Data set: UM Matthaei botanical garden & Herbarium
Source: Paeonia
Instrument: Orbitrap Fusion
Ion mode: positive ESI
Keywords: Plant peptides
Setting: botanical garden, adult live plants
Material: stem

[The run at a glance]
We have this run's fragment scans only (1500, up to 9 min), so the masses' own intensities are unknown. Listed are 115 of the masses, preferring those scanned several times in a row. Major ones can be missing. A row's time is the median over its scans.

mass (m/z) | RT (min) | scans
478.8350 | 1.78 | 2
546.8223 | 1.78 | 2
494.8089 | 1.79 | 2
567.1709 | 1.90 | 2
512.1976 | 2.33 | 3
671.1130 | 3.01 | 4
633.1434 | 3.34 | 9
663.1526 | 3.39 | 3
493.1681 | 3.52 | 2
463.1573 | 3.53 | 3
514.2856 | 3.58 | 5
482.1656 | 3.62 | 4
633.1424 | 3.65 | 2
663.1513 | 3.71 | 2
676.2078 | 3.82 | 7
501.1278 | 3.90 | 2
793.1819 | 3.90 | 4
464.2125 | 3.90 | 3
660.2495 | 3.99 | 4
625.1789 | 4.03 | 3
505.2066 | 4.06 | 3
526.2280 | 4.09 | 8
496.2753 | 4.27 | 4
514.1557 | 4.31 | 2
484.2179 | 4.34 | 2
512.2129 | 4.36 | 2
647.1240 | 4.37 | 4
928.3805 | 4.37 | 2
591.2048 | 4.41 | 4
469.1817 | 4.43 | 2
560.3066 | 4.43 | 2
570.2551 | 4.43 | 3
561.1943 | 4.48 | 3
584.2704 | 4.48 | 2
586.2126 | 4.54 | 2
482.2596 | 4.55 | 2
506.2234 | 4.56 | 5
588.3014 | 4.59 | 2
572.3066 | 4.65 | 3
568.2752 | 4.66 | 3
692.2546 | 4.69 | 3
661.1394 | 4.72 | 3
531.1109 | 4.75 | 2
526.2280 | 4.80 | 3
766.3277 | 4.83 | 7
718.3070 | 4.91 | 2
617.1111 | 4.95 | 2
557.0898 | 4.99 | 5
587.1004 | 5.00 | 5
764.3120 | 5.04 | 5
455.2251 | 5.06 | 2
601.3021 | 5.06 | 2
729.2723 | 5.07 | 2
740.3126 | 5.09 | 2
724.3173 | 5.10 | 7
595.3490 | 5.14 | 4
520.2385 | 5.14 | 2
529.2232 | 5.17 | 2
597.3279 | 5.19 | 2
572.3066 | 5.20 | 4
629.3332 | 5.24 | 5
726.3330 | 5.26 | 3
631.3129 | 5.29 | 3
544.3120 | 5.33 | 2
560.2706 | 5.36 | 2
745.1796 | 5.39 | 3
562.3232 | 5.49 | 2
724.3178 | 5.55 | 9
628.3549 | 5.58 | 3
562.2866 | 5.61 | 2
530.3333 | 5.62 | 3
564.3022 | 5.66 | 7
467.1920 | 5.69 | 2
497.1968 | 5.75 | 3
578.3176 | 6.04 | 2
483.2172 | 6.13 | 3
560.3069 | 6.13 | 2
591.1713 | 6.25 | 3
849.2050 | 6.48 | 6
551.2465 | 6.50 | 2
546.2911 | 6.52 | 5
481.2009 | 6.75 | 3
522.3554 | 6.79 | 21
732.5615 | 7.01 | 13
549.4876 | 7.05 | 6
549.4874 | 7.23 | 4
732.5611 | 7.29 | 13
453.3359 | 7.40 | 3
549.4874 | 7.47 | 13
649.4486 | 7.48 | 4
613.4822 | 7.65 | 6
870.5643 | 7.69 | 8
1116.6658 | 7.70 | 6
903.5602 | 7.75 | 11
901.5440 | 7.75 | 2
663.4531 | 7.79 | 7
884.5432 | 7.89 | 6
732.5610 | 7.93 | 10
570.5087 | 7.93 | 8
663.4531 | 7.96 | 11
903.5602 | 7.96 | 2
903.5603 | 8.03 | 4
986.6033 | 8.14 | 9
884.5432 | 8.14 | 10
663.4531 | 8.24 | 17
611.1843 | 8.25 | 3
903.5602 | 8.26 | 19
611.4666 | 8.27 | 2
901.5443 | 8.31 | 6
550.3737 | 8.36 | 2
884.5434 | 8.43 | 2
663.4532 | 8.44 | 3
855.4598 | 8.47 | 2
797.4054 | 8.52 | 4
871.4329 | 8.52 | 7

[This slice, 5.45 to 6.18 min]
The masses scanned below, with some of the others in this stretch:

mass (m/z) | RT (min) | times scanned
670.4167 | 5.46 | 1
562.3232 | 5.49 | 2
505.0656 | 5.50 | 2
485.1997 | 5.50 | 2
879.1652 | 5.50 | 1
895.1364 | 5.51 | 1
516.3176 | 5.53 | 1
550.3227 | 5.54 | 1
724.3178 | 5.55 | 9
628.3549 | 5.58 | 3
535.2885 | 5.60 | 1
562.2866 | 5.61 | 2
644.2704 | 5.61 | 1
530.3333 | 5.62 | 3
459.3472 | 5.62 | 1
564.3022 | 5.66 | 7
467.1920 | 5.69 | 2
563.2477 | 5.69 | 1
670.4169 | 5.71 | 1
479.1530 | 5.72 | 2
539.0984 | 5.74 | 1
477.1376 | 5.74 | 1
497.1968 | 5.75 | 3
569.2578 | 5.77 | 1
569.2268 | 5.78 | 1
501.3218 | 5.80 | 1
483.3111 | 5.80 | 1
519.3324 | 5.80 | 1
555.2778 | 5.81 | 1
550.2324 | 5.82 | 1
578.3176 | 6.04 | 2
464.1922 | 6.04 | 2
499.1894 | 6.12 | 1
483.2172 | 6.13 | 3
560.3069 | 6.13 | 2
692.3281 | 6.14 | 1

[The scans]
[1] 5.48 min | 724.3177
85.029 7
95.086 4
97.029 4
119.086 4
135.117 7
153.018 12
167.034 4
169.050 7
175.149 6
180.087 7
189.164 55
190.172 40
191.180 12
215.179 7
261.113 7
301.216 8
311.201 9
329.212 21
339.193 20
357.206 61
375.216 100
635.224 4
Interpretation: Ranked ion formulas (unconfirmed): C35H50NO15+ 0.64. Top candidate: [M+NH4]+ of C35H46O15. Under C35H50NO15+: peaks explained: 375.216 C22H31O5+, 357.206 C22H29O4+, 329.212 C21H29O3+, 311.201 C21H27O2+, 301.216 C20H29O2+, 261.113 C15H17O4+, 215.179 C16H23+, 191.180 C14H23+, 189.164 C14H21+, 180.087 C6H14NO5+, 175.149 C13H19+, 169.050 C8H9O4+, 167.034 C8H7O4+, 153.018 C7H5O4+, 135.117 C10H15+, 119.086 C9H11+, 95.086 C7H11+, 85.029 C4H5O2+. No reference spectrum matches.

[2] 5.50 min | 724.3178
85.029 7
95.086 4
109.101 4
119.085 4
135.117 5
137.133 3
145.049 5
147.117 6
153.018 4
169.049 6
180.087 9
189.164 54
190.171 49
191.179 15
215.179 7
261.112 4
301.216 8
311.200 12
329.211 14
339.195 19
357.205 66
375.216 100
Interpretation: Ranked ion formulas (unconfirmed): C35H50NO15+ 0.69. Top candidate: [M+NH4]+ of C35H46O15. Under C35H50NO15+: assigned ions: 375.216 C22H31O5+, 357.205 C22H29O4+, 339.195 C22H27O3+, 329.211 C21H29O3+, 311.200 C21H27O2+, 301.216 C20H29O2+, 215.179 C16H23+, 191.179 C14H23+, 189.164 C14H21+, 180.087 C6H14NO5+, 169.049 C8H9O4+, 153.018 C7H5O4+, 147.117 C11H15+, 145.049 C6H9O4+, 135.117 C10H15+, 119.085 C9H11+, 85.029 C4H5O2+. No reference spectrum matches.

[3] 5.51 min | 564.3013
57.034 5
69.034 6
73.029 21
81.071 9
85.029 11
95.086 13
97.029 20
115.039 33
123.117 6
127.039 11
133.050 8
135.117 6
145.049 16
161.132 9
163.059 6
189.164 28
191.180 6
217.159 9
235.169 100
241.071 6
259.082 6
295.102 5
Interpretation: C26H46NO12+; most likely C26H42O12 as [M+NH4]+. No structure assigned.
Peak formulas, by exact mass: 295.102 C11H19O9+; 259.082 C11H15O7+; 241.071 C11H13O6+; 235.169 C15H23O2+; 217.159 C15H21O+; 191.180 C14H23+; 189.164 C14H21+; 161.132 C12H17+; 145.049 C6H9O4+; 135.117 C10H15+; 133.050 C5H9O4+; 127.039 C6H7O3+; 123.117 C9H15+; 115.039 C5H7O3+; 97.029 C5H5O2+; 95.086 C7H11+; 85.029 C4H5O2+; 81.071 C6H9+; 73.029 C3H5O2+; 69.034 C4H5O+; 57.034 C3H5O+

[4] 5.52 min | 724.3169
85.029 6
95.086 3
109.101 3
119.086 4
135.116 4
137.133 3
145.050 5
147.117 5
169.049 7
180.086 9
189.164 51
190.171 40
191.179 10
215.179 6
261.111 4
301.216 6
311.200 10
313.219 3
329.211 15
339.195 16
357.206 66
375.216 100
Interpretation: Ranked ion formulas (unconfirmed): C35H50NO15+ 0.69. Top candidate: [M+NH4]+ of C35H46O15. Under C35H50NO15+: fragment formulas: 375.216 C22H31O5+, 357.206 C22H29O4+, 339.195 C22H27O3+, 329.211 C21H29O3+, 311.200 C21H27O2+, 301.216 C20H29O2+, 215.179 C16H23+, 191.179 C14H23+, 189.164 C14H21+, 180.086 C6H14NO5+, 169.049 C8H9O4+, 147.117 C11H15+, 145.050 C6H9O4+, 135.116 C10H15+, 85.029 C4H5O2+. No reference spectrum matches.

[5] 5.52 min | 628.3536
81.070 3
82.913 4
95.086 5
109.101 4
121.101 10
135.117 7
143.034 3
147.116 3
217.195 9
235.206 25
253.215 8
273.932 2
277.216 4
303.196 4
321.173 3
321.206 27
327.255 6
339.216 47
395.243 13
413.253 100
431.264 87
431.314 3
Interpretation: Small ions: 135.117 C10H15+, 121.101 C9H13+, 95.086 C7H11+. Formula: undetermined. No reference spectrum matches.

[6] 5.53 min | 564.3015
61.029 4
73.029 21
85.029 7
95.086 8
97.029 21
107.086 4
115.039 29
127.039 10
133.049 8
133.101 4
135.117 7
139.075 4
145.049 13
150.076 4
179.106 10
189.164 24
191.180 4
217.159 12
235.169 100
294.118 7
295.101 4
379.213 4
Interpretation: C26H46NO12+; most likely C26H42O12 as [M+NH4]+. No structure assigned.
Peak formulas, by exact mass: 294.118 C11H20NO8+; 235.169 C15H23O2+; 217.159 C15H21O+; 191.180 C14H23+; 189.164 C14H21+; 179.106 C11H15O2+; 150.076 C5H12NO4+; 145.049 C6H9O4+; 139.075 C8H11O2+; 135.117 C10H15+; 133.101 C10H13+; 133.049 C5H9O4+; 127.039 C6H7O3+; 115.039 C5H7O3+; 97.029 C5H5O2+; 95.086 C7H11+; 85.029 C4H5O2+; 73.029 C3H5O2+

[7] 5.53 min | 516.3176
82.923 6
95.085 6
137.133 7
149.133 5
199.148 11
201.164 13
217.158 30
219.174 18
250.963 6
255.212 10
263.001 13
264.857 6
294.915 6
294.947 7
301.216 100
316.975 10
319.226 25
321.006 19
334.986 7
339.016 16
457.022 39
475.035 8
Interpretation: Tentative composition C26H46NO9+. Some main peaks are unassigned, so the spectrum may be mixed.

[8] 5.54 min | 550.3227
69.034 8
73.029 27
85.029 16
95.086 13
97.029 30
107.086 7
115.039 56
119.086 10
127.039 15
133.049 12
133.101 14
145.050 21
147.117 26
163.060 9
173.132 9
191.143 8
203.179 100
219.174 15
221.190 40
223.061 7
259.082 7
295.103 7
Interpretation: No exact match. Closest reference: a known compound, CC(O)C=CC1C(C)CC(OC2OC(COC3OCC(O)(CO)C3O)C(O)C(O)C2O)CC1(C)C ([M+NH4]+ 524.3065), shifted by +26.0157 (+C2H2). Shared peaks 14, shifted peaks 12. Likely C26H44O11, observed as [M+NH4]+. Probably C2H2 more (two carbons and a double bond); the site is not known. The formula is firmer than the structure.
Peak formulas, by exact mass: 295.103 C11H19O9+; 259.082 C11H15O7+; 221.190 C15H25O+; 203.179 C15H23+; 163.060 C6H11O5+; 147.117 C11H15+; 145.050 C6H9O4+; 133.101 C10H13+; 133.049 C5H9O4+; 127.039 C6H7O3+; 119.086 C9H11+; 115.039 C5H7O3+; 107.086 C8H11+; 97.029 C5H5O2+; 95.086 C7H11+; 85.029 C4H5O2+; 69.034 C4H5O+

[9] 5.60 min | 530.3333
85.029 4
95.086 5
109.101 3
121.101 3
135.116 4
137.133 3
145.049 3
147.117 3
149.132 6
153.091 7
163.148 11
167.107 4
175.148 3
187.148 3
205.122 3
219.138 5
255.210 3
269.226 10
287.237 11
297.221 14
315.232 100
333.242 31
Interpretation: C27H48NO9+; most likely C27H44O9 as [M+NH4]+. No structure assigned. Some main peaks are unassigned, so the spectrum may be mixed.

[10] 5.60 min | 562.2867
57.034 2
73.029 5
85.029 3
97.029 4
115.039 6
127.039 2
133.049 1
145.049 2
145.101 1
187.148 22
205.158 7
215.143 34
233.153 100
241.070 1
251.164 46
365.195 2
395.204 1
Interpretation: C26H44NO12+; most likely C26H40O12 as [M+NH4]+. No structure assigned. Class: Prenol lipids.
Peak formulas, by exact mass: 251.164 C15H23O3+; 233.153 C15H21O2+; 215.143 C15H19O+; 205.158 C14H21O+; 187.148 C14H19+; 115.039 C5H7O3+; 97.029 C5H5O2+; 73.029 C3H5O2+

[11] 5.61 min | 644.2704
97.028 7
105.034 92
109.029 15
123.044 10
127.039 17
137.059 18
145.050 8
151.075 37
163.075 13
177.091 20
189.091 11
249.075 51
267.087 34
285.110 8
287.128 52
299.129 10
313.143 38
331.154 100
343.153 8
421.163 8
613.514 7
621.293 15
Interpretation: The ion is C33H42NO12+.
Peak formulas, by exact mass: 421.163 C25H25O6+; 343.153 C20H23O5+; 331.154 C19H23O5+; 313.143 C19H21O4+; 299.129 C18H19O4+; 287.128 C17H19O4+; 267.087 C13H15O6+; 249.075 C13H13O5+; 189.091 C12H13O2+; 177.091 C11H13O2+; 163.075 C10H11O2+; 151.075 C9H11O2+; 145.050 C6H9O4+; 137.059 C8H9O2+; 127.039 C6H7O3+; 123.044 C7H7O2+; 109.029 C6H5O2+; 105.034 C7H5O+; 97.028 C5H5O2+

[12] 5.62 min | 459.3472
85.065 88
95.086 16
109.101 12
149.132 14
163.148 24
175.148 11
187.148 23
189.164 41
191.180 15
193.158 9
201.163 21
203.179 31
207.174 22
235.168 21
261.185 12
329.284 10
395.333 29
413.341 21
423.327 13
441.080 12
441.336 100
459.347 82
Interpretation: The ion is C29H47O4+.
Peak formulas, by exact mass: 459.347 C29H47O4+ precursor; 441.336 C29H45O3+; 423.327 C29H43O2+; 413.341 C28H45O2+; 395.333 C28H43O+; 329.284 C23H37O+; 261.185 C17H25O2+; 235.168 C15H23O2+; 207.174 C14H23O+; 203.179 C15H23+; 201.163 C15H21+; 193.158 C13H21O+; 191.180 C14H23+; 189.164 C14H21+; 187.148 C14H19+; 175.148 C13H19+; 163.148 C12H19+; 149.132 C11H17+; 109.101 C8H13+; 95.086 C7H11+; 85.065 C5H9O+

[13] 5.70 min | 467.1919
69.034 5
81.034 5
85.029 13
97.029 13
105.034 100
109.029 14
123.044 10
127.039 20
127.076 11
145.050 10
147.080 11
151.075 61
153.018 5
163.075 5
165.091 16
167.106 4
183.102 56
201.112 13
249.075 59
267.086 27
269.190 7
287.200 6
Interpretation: C23H31O10+; most likely C23H30O10 as [M+H]+. No structure assigned. Class: Prenol lipids.
Peak formulas, by exact mass: 287.200 C19H27O2+; 269.190 C19H25O+; 267.086 C13H15O6+; 249.075 C13H13O5+; 201.112 C10H17O4+; 183.102 C10H15O3+; 165.091 C10H13O2+; 163.075 C10H11O2+; 153.018 C7H5O4+; 151.075 C9H11O2+; 147.080 C10H11O+; 145.050 C6H9O4+; 127.076 C7H11O2+; 127.039 C6H7O3+; 123.044 C7H7O2+; 109.029 C6H5O2+; 105.034 C7H5O+; 97.029 C5H5O2+; 85.029 C4H5O2+; 81.034 C5H5O+; 69.034 C4H5O+

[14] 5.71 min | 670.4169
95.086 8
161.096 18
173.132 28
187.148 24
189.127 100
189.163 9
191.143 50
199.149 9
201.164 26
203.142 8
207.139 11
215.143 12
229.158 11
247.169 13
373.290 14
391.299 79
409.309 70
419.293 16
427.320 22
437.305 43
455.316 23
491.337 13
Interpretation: [M+NH4]+ of C35H56O11; a weak lead is CC1(C)CCC2(C(=O)OC3OC(CO)C(O)C(O)C3O)CCC3(C)C(=CCC4C5(C)CC(O)C(O)C(C)(O)C5CCC43C)C2C1O or something close to it. Class: Prenol lipids.
Peak formulas, by exact mass: 491.337 C29H47O6+; 427.320 C28H43O3+; 247.169 C16H23O2+; 215.143 C15H19O+; 207.139 C13H19O2+; 201.164 C15H21+; 199.149 C15H19+; 191.143 C13H19O+; 189.163 C14H21+; 189.127 C13H17O+; 187.148 C14H19+; 173.132 C13H17+; 161.096 C11H13O+; 95.086 C7H11+
Possible structures for C35H56O11 [M+NH4]+ (probability): 10% CC1(C)CCC2(C(=O)OC3OC(CO)C(O)C(O)C3O)CCC3(C)C(=CCC4C5(C)CC(O)C(O)C(C)(O)C5CCC43C)C2C1O; 7% CC1CCC2(C(=O)OC3OC(CO)C(O)C(O)C3O)CCC3(C)C(=CCC4C5(C)CC(O)C(O)C(C)(CO)C5CCC43C)C2C1O; 83% none of these

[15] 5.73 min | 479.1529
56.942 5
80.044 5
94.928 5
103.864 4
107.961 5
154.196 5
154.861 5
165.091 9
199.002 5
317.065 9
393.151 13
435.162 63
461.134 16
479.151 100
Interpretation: Tentative composition C21H28NaO11+.
Peak formulas, by exact mass: 479.151 C21H28NaO11+ precursor; 435.162 C20H28NaO9+; 393.151 C18H26NaO8+; 317.065 C14H14NaO7+; 165.091 C10H13O2+

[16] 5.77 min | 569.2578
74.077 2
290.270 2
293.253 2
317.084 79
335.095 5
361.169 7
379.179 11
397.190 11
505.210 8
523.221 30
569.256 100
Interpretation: The ion is C26H42NaO12+. A better scan would help confirm this.
Peak formulas, by exact mass: 569.256 C26H42NaO12+ precursor; 335.095 C11H20NaO10+; 317.084 C11H18NaO9+

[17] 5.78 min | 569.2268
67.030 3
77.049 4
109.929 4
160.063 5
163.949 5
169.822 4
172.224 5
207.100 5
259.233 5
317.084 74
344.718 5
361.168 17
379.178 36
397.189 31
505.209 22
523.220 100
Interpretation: Precursor loses CH2O2 to 523.220. Ranked ion formulas (unconfirmed): C25H37N4O9S+ 0.10. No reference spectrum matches.

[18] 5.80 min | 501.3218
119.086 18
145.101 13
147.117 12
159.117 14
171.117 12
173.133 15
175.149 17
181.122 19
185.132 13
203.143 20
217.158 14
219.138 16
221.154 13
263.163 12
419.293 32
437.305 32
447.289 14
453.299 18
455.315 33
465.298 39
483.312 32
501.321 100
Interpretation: The ion is C30H45O6+.
Peak formulas, by exact mass: 501.321 C30H45O6+ precursor; 483.312 C30H43O5+; 465.298 C30H41O4+; 455.315 C29H43O4+; 453.299 C29H41O4+; 447.289 C30H39O3+; 437.305 C29H41O3+; 419.293 C29H39O2+; 263.163 C16H23O3+; 221.154 C14H21O2+; 219.138 C14H19O2+; 217.158 C15H21O+; 203.143 C14H19O+; 185.132 C14H17+; 181.122 C11H17O2+; 175.149 C13H19+; 173.133 C13H17+; 171.117 C13H15+; 159.117 C12H15+; 147.117 C11H15+; 145.101 C11H13+; 119.086 C9H11+

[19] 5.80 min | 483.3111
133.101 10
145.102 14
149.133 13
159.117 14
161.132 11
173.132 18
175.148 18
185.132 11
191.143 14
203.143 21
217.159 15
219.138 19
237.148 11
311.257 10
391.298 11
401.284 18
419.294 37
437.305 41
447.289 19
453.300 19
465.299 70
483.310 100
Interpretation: Tentative composition C30H43O5+. Another ion of the same compound would help confirm this.
Peak formulas, by exact mass: 483.310 C30H43O5+ precursor; 465.299 C30H41O4+; 453.300 C29H41O4+; 447.289 C30H39O3+; 437.305 C29H41O3+; 419.294 C29H39O2+; 401.284 C29H37O+; 391.298 C28H39O+; 311.257 C19H35O3+; 237.148 C14H21O3+; 219.138 C14H19O2+; 217.159 C15H21O+; 203.143 C14H19O+; 191.143 C13H19O+; 185.132 C14H17+; 175.148 C13H19+; 173.132 C13H17+; 161.132 C12H17+; 159.117 C12H15+; 149.133 C11H17+; 145.102 C11H13+; 133.101 C10H13+

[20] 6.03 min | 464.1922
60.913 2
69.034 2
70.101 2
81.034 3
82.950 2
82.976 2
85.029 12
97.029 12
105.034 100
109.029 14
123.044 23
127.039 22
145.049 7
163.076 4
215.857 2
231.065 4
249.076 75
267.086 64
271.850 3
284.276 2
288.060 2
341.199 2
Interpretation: C23H30NO9+; most likely C23H26O9 as [M+NH4]+. No structure assigned.
Peak formulas, by exact mass: 267.086 C13H15O6+; 249.076 C13H13O5+; 231.065 C13H11O4+; 145.049 C6H9O4+; 127.039 C6H7O3+; 123.044 C7H7O2+; 109.029 C6H5O2+; 105.034 C7H5O+; 97.029 C5H5O2+; 85.029 C4H5O2+
Possible structures for C23H26O9 [M+NH4]+ (probability): 11% CC(=O)CCc1ccc(OC2OC(COC(=O)c3ccccc3)C(O)C(O)C2O)c(O)c1 (in silico); 4% COc1cc(C=CCO)ccc1OC1OC(COC(=O)c2ccccc2)C(O)C(O)C1O (in silico); 85% none of these

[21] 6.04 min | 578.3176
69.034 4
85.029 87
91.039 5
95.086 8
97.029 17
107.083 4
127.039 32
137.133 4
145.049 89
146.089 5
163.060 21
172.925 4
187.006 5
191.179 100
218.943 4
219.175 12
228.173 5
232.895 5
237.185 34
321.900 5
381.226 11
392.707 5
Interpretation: C27H48NO12+; most likely C27H44O12 as [M+NH4]+. No structure assigned.
Peak formulas, by exact mass: 381.226 C21H33O6+; 237.185 C15H25O2+; 219.175 C15H23O+; 191.179 C14H23+; 163.060 C6H11O5+; 145.049 C6H9O4+; 127.039 C6H7O3+; 97.029 C5H5O2+; 95.086 C7H11+; 91.039 C3H7O3+; 85.029 C4H5O2+; 69.034 C4H5O+

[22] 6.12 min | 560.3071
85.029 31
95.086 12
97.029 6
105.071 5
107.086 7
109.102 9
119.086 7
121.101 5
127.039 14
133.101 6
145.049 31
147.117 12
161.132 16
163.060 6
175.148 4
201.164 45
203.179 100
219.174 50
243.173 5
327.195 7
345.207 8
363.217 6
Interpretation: C27H46NO11+; most likely C27H42O11 as [M+NH4]+. No structure assigned.
Peak formulas, by exact mass: 363.217 C21H31O5+; 219.174 C15H23O+; 203.179 C15H23+; 201.164 C15H21+; 175.148 C13H19+; 163.060 C6H11O5+; 161.132 C12H17+; 147.117 C11H15+; 145.049 C6H9O4+; 133.101 C10H13+; 127.039 C6H7O3+; 121.101 C9H13+; 119.086 C9H11+; 109.102 C8H13+; 107.086 C8H11+; 105.071 C8H9+; 97.029 C5H5O2+; 95.086 C7H11+; 85.029 C4H5O2+

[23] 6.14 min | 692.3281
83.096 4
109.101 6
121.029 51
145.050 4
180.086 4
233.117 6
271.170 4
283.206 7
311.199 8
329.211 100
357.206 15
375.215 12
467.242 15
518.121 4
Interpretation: Ranked ion formulas (unconfirmed): C35H50NO13+ 0.57. Top candidate: [M+NH4]+ of C35H46O13. Under C35H50NO13+: assigned ions: 467.242 C28H35O6+, 375.215 C22H31O5+, 357.206 C22H29O4+, 329.211 C21H29O3+, 283.206 C20H27O+, 271.170 C18H23O2+, 233.117 C14H17O3+, 180.086 C6H14NO5+, 145.050 C6H9O4+, 121.029 C7H5O2+, 109.101 C8H13+. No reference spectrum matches.

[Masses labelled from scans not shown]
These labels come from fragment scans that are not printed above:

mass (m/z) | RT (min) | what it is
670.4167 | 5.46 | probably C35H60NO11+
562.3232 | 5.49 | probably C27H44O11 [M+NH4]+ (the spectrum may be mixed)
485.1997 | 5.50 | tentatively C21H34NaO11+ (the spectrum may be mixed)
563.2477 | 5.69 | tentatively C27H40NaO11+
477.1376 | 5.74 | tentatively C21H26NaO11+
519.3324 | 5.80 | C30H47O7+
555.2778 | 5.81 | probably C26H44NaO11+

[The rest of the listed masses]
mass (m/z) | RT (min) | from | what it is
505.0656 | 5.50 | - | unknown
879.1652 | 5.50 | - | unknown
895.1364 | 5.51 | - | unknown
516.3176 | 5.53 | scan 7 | tentatively C26H46NO9+ (the spectrum may be mixed)
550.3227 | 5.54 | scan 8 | probably C26H44O11 [M+NH4]+
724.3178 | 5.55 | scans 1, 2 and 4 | unknown
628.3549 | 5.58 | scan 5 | unknown
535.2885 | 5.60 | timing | probably [M+Na]+ of the molecule that gives 530.3333 (C27H44O9)
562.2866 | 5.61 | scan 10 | probably C26H40O12 [M+NH4]+
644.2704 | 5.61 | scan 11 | C33H42NO12+
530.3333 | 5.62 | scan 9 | probably C27H44O9 [M+NH4]+ (the spectrum may be mixed)
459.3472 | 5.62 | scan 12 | C29H47O4+
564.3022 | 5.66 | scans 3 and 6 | probably C26H42O12 [M+NH4]+
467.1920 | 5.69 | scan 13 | probably C23H30O10 [M+H]+
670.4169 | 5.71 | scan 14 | tentatively CC1(C)CCC2(C(=O)OC3OC(CO)C(O)C(O)C3O)CCC3(C)C(=CCC4C5(C)CC(O)C(O)C(C)(O)C5CCC43C)C2C1O or an isomer, C35H56O11 [M+NH4]+
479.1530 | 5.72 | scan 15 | tentatively C21H28NaO11+
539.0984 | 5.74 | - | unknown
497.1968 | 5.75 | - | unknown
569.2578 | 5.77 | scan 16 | probably C26H42NaO12+
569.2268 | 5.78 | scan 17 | unknown
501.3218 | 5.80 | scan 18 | C30H45O6+
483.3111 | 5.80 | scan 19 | tentatively C30H43O5+
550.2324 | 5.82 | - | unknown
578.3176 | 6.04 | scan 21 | probably C27H44O12 [M+NH4]+
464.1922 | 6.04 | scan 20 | probably C23H26O9 [M+NH4]+
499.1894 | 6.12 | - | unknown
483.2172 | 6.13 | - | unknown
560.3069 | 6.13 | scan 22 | probably C27H42O11 [M+NH4]+
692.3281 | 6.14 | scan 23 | unknown

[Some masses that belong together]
- At 5.62 min, 2 masses probably come from one molecule, C27H44O9: 530.3333 [M+NH4]+ and 535.2885 [M+Na]+.